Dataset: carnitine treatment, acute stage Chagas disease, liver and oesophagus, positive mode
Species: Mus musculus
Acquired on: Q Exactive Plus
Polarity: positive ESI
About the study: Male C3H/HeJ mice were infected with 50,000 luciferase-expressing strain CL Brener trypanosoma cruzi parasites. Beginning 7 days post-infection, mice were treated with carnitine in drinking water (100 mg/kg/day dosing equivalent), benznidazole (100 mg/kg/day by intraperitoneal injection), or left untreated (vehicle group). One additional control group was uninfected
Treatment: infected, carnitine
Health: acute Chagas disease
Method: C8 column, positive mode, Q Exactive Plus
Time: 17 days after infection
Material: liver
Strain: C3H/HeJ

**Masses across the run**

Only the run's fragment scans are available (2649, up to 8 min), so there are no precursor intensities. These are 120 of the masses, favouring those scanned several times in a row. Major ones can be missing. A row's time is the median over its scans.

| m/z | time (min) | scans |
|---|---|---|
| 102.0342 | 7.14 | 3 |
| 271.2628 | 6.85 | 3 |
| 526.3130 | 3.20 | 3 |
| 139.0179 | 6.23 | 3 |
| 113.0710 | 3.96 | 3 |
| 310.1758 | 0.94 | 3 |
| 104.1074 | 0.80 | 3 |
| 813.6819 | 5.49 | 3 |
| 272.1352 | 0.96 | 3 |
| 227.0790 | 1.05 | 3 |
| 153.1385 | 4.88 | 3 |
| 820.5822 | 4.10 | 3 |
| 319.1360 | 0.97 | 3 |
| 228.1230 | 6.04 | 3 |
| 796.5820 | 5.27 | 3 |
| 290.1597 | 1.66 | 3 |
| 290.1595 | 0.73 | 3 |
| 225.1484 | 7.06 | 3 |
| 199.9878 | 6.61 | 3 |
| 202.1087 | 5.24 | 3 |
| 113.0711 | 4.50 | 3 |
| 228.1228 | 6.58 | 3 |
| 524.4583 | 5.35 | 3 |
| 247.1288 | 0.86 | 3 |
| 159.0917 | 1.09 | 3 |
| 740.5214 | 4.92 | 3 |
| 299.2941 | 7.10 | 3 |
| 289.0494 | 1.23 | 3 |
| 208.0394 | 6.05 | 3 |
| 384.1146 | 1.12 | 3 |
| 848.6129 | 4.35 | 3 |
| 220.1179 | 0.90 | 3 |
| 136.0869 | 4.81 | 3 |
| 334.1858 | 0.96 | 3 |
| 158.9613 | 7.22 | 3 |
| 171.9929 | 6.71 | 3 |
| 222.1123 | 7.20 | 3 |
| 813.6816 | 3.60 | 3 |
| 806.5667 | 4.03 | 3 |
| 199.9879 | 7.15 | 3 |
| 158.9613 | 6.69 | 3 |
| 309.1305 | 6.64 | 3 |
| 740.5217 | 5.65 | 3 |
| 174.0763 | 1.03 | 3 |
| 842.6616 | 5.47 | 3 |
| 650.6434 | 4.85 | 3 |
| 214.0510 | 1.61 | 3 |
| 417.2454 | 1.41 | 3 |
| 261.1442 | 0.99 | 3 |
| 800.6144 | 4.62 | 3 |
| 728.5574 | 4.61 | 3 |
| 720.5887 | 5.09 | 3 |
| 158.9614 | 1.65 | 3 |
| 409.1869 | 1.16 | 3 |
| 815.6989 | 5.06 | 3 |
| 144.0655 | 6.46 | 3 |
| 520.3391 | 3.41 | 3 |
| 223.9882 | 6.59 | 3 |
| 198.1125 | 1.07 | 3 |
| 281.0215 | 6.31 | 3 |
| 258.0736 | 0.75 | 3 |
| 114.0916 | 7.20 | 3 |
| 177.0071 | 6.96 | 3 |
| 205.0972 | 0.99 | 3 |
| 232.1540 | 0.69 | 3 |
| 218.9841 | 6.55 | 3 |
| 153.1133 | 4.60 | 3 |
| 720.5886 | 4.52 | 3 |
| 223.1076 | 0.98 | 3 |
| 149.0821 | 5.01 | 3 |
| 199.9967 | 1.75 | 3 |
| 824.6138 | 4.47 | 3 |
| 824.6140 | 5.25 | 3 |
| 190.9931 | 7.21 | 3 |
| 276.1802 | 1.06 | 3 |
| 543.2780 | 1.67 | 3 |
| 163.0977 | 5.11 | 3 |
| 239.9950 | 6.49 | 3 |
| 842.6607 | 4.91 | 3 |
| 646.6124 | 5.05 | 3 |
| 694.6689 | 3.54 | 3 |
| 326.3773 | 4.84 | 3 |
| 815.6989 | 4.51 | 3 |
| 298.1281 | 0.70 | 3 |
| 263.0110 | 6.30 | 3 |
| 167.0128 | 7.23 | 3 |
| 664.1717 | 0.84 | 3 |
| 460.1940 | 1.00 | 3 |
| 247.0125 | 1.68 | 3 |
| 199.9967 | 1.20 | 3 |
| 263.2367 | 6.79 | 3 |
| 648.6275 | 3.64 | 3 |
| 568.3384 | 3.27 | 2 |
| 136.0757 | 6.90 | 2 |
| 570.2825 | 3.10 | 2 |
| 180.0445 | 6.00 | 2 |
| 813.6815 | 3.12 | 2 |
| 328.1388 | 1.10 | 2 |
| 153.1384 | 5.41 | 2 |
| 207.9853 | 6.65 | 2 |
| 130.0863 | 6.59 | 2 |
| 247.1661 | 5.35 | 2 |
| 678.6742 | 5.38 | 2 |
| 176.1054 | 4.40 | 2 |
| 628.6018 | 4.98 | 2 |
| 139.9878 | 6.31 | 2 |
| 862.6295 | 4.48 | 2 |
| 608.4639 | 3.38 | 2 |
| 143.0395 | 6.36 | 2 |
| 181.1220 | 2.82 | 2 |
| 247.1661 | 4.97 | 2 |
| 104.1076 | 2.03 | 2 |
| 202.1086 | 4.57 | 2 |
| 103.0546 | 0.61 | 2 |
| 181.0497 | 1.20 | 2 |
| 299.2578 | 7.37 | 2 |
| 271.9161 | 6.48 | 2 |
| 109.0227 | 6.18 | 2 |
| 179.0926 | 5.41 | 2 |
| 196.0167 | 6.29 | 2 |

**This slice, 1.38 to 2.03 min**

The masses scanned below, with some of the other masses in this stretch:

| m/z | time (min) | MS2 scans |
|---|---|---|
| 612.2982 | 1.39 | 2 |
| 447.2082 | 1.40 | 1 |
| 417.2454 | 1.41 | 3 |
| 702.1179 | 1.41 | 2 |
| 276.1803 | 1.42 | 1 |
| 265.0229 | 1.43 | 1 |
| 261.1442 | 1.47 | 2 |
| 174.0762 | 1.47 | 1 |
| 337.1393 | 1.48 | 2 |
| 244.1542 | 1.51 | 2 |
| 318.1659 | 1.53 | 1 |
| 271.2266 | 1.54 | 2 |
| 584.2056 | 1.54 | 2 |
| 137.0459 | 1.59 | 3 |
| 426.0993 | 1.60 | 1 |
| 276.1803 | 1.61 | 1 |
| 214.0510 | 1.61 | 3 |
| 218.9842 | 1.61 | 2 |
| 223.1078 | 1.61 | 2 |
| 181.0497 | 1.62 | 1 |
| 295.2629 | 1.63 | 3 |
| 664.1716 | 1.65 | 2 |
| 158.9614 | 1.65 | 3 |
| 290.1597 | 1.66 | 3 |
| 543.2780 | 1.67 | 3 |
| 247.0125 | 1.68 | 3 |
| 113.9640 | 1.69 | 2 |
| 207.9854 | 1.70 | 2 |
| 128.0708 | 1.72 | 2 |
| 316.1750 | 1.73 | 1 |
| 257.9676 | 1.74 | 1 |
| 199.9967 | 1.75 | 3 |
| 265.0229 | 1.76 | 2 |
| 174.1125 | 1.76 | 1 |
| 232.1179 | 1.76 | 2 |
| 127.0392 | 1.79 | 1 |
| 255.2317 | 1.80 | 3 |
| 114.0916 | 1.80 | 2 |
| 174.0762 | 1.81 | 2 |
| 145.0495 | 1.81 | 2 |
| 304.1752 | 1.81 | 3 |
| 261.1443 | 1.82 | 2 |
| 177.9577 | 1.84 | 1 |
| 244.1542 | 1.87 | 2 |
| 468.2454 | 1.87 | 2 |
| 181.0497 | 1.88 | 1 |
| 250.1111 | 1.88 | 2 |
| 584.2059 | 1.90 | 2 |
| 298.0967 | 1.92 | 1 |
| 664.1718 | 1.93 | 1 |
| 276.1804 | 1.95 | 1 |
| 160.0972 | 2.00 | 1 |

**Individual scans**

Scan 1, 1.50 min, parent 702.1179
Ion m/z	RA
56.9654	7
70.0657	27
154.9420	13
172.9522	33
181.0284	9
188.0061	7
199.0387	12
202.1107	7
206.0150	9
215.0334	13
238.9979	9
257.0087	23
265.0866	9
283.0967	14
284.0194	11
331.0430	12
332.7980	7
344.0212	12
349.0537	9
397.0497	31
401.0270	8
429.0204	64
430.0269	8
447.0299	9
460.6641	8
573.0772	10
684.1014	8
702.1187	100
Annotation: Precursor loses C5H7NO3 to 573.0772. Fragments with one fitting formula: 70.0657 C4H8N+. Commonly read as 70.0657 (proline immonium), though other structures fit.

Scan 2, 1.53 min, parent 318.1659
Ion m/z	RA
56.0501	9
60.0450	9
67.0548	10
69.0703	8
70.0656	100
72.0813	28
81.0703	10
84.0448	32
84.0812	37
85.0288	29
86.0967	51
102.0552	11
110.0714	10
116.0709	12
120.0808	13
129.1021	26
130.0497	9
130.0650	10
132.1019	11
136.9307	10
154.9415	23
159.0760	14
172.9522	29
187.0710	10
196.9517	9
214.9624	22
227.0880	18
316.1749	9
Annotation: Assigned ions: 86.0967 C5H12N+, 85.0288 C4H5O2+, 84.0812 C5H10N+, 84.0448 C4H6NO+, 72.0813 C4H10N+, 70.0656 C4H8N+. Likely formula C13H23N3O6 ([M+H]+, ion C13H24N3O6+). Estimated probability 0.88.

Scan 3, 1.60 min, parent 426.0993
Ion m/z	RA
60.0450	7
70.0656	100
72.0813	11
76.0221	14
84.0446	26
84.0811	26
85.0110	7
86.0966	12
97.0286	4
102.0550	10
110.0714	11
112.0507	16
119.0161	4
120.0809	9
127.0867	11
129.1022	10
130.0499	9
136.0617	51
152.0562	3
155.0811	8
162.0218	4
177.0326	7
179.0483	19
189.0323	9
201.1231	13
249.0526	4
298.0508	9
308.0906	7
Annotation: Likely formula C14H23N3O8S2 ([M+H]+, ion C14H24N3O8S2+). Estimated probability 0.82.
Candidates for C14H23N3O8S2 [M+H]+, with the chance of each: CSC(CC(=O)O)SCC(NC(=O)CCC(N)C(=O)O)C(=O)NCC(=O)O (in silico): 0.22 | other: 0.78

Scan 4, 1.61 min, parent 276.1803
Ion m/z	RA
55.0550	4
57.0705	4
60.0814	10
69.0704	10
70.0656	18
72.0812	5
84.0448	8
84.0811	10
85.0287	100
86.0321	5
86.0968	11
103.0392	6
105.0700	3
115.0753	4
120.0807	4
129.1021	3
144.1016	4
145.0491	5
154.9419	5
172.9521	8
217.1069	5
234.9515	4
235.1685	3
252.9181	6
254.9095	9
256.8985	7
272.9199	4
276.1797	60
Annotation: [M+H]+ of CAR 6:0;O, C13H25NO5 (rule-based lipid annotation).

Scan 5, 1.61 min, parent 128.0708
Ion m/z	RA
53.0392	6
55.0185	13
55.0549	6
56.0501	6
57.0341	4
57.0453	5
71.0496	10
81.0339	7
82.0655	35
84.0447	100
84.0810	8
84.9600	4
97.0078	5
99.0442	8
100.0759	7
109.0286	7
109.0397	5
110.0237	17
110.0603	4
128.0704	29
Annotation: Composition C6H10NO2+; not identified further. Estimated probability 1.00.

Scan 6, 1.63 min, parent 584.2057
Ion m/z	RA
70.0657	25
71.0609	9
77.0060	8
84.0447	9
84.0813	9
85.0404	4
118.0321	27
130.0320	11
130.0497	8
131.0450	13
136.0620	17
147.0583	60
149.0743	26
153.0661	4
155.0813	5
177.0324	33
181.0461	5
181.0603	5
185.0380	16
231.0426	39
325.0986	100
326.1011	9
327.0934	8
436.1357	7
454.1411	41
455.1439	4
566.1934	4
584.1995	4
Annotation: Peaks explained: 147.0583 C5H11N2OS+, 118.0321 C4H8NOS+. Likely formula C21H37N5O10S2 ([M+H]+, ion C21H38N5O10S2+). Estimated probability 0.94.
Candidates for C21H37N5O10S2 [M+H]+, with the chance of each: CC(C)(CO)C(O)C(=O)NCCC(=O)NCCSSCC(NC(=O)CCC(N)C(=O)O)C(=O)NCC(=O)O (in silico): 0.23 | other: 0.77

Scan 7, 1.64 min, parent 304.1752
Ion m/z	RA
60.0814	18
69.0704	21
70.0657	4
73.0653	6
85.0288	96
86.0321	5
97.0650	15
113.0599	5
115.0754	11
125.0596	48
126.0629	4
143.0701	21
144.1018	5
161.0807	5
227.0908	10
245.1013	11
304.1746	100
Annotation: [M+H]+ of CAR 7:1;O2, C14H25NO6 (rule-based lipid annotation).

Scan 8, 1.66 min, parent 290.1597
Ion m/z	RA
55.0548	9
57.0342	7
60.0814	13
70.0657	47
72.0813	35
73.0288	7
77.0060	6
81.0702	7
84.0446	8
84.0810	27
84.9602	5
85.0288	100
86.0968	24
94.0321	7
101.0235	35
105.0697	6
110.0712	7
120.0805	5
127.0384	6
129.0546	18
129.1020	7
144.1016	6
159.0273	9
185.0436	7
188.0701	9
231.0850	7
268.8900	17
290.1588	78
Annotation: acylcarnitine; CAR 6:1;O2; C13H23NO6; [M+H]+.

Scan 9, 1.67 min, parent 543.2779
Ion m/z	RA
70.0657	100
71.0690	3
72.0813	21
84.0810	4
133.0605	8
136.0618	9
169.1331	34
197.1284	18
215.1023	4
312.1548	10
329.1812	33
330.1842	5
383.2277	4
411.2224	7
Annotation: Likely formula C23H38N6O9 ([M+H]+, ion C23H39N6O9+). Estimated probability 0.98. Class: Polypeptides.
Candidates for C23H38N6O9 [M+H]+, with the chance of each: CC(C)C(N)C(=O)NC(CC(=O)O)C(=O)N1CCCC1C(=O)NC(C(=O)NC(CC(N)=O)C(=O)O)C(C)C (in silico): 0.20 | other: 0.80

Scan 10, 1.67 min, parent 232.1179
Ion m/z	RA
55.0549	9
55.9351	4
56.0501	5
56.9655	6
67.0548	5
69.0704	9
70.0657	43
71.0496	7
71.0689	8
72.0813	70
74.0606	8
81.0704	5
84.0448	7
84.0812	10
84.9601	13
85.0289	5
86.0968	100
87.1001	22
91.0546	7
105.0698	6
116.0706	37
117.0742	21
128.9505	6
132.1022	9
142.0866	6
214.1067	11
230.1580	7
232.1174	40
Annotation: Ion formula probably C10H18NO5+. This ion alone may not settle the call. Estimated probability 0.87.

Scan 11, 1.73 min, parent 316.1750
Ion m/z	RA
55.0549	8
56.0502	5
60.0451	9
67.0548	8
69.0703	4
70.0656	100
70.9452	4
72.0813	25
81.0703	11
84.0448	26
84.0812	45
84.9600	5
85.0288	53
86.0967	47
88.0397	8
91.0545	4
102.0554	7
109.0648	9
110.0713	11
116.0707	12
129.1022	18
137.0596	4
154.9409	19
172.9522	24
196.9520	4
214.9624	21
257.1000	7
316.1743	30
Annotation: Level 3: CAR 8:2;O2 | C15H25NO6 | [M+H]+. The places of the oxygens and of any double bond are not determined.

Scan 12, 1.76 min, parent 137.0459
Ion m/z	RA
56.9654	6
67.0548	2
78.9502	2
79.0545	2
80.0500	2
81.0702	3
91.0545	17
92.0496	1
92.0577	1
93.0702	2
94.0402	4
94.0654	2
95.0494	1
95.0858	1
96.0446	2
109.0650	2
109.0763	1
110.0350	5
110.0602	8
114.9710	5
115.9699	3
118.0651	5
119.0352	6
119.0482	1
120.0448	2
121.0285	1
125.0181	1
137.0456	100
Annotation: Precursor loses H2O to 119.0352, HCN to 110.0350, HNCO to 94.0402. Likely formula C5H4N4O ([M+H]+, ion C5H5N4O+).

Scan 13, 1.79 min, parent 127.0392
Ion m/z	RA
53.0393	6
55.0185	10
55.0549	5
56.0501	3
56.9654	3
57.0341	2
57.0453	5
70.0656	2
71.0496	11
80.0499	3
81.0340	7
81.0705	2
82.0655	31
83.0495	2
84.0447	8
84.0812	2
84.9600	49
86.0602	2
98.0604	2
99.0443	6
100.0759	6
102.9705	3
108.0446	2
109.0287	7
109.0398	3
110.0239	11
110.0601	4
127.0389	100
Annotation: Precursor loses H2O to 109.0287, CO to 99.0443, CH2O2 to 81.0340, C2H2O3 to 53.0393. Ion formula probably C6H7O3+. A better scan would help confirm this.

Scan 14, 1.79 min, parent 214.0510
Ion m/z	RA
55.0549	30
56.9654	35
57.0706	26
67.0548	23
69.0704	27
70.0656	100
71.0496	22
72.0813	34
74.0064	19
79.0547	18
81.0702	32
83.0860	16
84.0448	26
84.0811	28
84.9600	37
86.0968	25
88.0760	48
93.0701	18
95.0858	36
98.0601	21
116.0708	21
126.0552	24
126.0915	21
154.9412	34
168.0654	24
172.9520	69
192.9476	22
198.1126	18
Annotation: No annotation.

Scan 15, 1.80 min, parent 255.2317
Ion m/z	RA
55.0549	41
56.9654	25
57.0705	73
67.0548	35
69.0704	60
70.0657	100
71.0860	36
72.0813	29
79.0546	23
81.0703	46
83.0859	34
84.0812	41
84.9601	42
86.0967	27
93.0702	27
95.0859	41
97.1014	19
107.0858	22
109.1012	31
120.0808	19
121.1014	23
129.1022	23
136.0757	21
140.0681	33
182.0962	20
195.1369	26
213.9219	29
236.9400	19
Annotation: Fragments with one fitting formula: 95.0859 C7H11+, 81.0703 C6H9+, 69.0704 C5H9+, 57.0705 C4H9+, 55.0549 C4H7+.

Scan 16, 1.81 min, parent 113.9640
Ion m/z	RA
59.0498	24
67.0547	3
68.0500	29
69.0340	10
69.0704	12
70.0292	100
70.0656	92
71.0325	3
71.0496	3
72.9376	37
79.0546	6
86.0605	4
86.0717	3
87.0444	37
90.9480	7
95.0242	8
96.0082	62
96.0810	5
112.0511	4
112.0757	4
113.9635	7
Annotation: Reads as iron adduct ion (FeC2H4NO+). A better scan would help confirm this. Estimated probability 0.93.

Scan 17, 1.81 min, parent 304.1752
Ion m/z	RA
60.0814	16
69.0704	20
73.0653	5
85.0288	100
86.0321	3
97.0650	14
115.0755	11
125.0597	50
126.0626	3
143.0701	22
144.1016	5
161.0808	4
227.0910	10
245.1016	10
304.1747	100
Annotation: Fragments: 143.0701 C7H11O3+, 125.0597 C7H9O2+, 97.0650 C6H9O+, 85.0288 C4H5O2+, 69.0704 C5H9+, 60.0814 C3H10N+. acylcarnitine; CAR 7:1;O2; C14H25NO6; [M+H]+.

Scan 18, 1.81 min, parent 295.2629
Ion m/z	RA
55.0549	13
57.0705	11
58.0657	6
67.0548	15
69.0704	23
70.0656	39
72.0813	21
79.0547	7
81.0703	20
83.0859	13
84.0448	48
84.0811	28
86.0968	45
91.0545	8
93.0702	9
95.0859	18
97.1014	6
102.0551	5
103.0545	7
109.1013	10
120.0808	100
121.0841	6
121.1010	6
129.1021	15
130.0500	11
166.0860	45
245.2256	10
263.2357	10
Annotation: Fragments with one fitting formula: 86.0968 C5H12N+, 84.0811 C5H10N+, 84.0448 C4H6NO+, 70.0656 C4H8N+, 69.0704 C5H9+. Commonly read as 86.0968 (leucine or isoleucine immonium), 84.0811 (lysine or pipecolate immonium), 84.0448 (glutamate or glutamine fragment), though other structures fit.

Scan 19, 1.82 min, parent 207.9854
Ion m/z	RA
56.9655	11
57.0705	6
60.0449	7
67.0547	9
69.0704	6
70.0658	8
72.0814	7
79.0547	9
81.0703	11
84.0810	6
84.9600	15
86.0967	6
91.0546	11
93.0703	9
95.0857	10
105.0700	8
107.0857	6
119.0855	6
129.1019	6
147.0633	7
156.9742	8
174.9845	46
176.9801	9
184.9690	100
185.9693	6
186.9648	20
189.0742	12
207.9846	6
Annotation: Unknown.

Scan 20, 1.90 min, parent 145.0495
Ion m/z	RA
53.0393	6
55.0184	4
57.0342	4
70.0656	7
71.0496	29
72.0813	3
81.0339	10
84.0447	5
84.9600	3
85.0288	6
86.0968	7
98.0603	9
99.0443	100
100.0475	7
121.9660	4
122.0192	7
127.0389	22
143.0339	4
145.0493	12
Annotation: Composition C6H9O4+; not identified further. Estimated probability 1.00.

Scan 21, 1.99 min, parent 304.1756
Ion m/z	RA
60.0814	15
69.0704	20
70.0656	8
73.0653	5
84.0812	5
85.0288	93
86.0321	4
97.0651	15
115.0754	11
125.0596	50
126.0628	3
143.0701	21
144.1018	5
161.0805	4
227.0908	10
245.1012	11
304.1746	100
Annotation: Fragments are those of a acylcarnitine. Mass fits CAR 7:1;O2, C14H25NO6, as [M+H]+. The places of the oxygens and of any double bond are not determined.

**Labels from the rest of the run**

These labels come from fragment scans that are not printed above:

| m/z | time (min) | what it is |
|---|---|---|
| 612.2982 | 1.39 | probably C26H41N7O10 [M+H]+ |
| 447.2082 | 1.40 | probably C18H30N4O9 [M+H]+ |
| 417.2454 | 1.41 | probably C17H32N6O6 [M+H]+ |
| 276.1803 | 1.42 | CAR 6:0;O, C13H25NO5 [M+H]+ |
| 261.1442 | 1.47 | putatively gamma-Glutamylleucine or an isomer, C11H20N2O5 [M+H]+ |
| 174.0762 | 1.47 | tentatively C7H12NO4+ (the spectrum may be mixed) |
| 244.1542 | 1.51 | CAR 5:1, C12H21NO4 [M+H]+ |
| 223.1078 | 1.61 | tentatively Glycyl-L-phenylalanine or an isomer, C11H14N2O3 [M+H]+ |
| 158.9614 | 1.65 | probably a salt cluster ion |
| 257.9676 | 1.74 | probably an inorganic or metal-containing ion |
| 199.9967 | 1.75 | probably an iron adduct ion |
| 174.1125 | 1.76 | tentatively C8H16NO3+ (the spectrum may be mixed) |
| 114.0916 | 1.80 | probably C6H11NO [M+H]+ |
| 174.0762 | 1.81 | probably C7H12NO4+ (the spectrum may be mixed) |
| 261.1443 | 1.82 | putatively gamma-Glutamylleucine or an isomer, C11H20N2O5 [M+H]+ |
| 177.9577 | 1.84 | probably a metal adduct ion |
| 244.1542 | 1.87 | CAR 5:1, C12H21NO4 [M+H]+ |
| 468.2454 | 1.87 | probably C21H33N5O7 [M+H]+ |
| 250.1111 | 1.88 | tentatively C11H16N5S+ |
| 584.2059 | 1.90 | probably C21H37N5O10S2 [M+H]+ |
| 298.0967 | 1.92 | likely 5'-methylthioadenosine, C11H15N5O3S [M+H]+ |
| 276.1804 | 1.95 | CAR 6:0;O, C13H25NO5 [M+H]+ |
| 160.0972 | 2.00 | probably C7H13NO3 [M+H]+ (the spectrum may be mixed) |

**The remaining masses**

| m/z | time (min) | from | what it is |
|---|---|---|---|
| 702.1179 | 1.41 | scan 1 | no label |
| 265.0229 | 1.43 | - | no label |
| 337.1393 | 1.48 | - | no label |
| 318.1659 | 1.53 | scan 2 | probably C13H23N3O6 [M+H]+ |
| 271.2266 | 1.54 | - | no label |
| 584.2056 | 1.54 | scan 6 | probably C21H37N5O10S2 [M+H]+ |
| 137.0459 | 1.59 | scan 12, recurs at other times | probably C5H4N4O [M+H]+ (perhaps background, or a peak's tail) |
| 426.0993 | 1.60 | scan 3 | probably C14H23N3O8S2 [M+H]+ |
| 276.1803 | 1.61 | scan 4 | CAR 6:0;O, C13H25NO5 [M+H]+ |
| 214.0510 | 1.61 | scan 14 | no label |
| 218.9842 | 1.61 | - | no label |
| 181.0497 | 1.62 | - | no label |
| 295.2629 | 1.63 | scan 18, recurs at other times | no label (perhaps background, or a peak's tail) |
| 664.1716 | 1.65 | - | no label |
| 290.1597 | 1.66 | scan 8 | CAR 6:1;O2, C13H23NO6 [M+H]+ |
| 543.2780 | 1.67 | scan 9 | probably C23H38N6O9 [M+H]+ |
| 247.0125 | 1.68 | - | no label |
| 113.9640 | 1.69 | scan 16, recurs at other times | probably an iron adduct ion (perhaps background, or a peak's tail) |
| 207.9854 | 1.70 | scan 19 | no label |
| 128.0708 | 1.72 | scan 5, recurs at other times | C6H10NO2+ (perhaps background, or a peak's tail) |
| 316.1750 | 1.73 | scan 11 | CAR 8:2;O2, C15H25NO6 [M+H]+ |
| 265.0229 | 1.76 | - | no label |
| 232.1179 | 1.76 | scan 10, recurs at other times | tentatively C10H18NO5+ (perhaps background, or a peak's tail) |
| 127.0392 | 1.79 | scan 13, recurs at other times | tentatively C6H7O3+ (perhaps background, or a peak's tail) |
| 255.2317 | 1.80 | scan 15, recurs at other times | no label (perhaps background, or a peak's tail) |
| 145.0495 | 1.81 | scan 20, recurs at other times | C6H9O4+ (perhaps background, or a peak's tail) |
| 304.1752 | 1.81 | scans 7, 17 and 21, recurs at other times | CAR 7:1;O2, C14H25NO6 [M+H]+ (perhaps background, or a peak's tail) |
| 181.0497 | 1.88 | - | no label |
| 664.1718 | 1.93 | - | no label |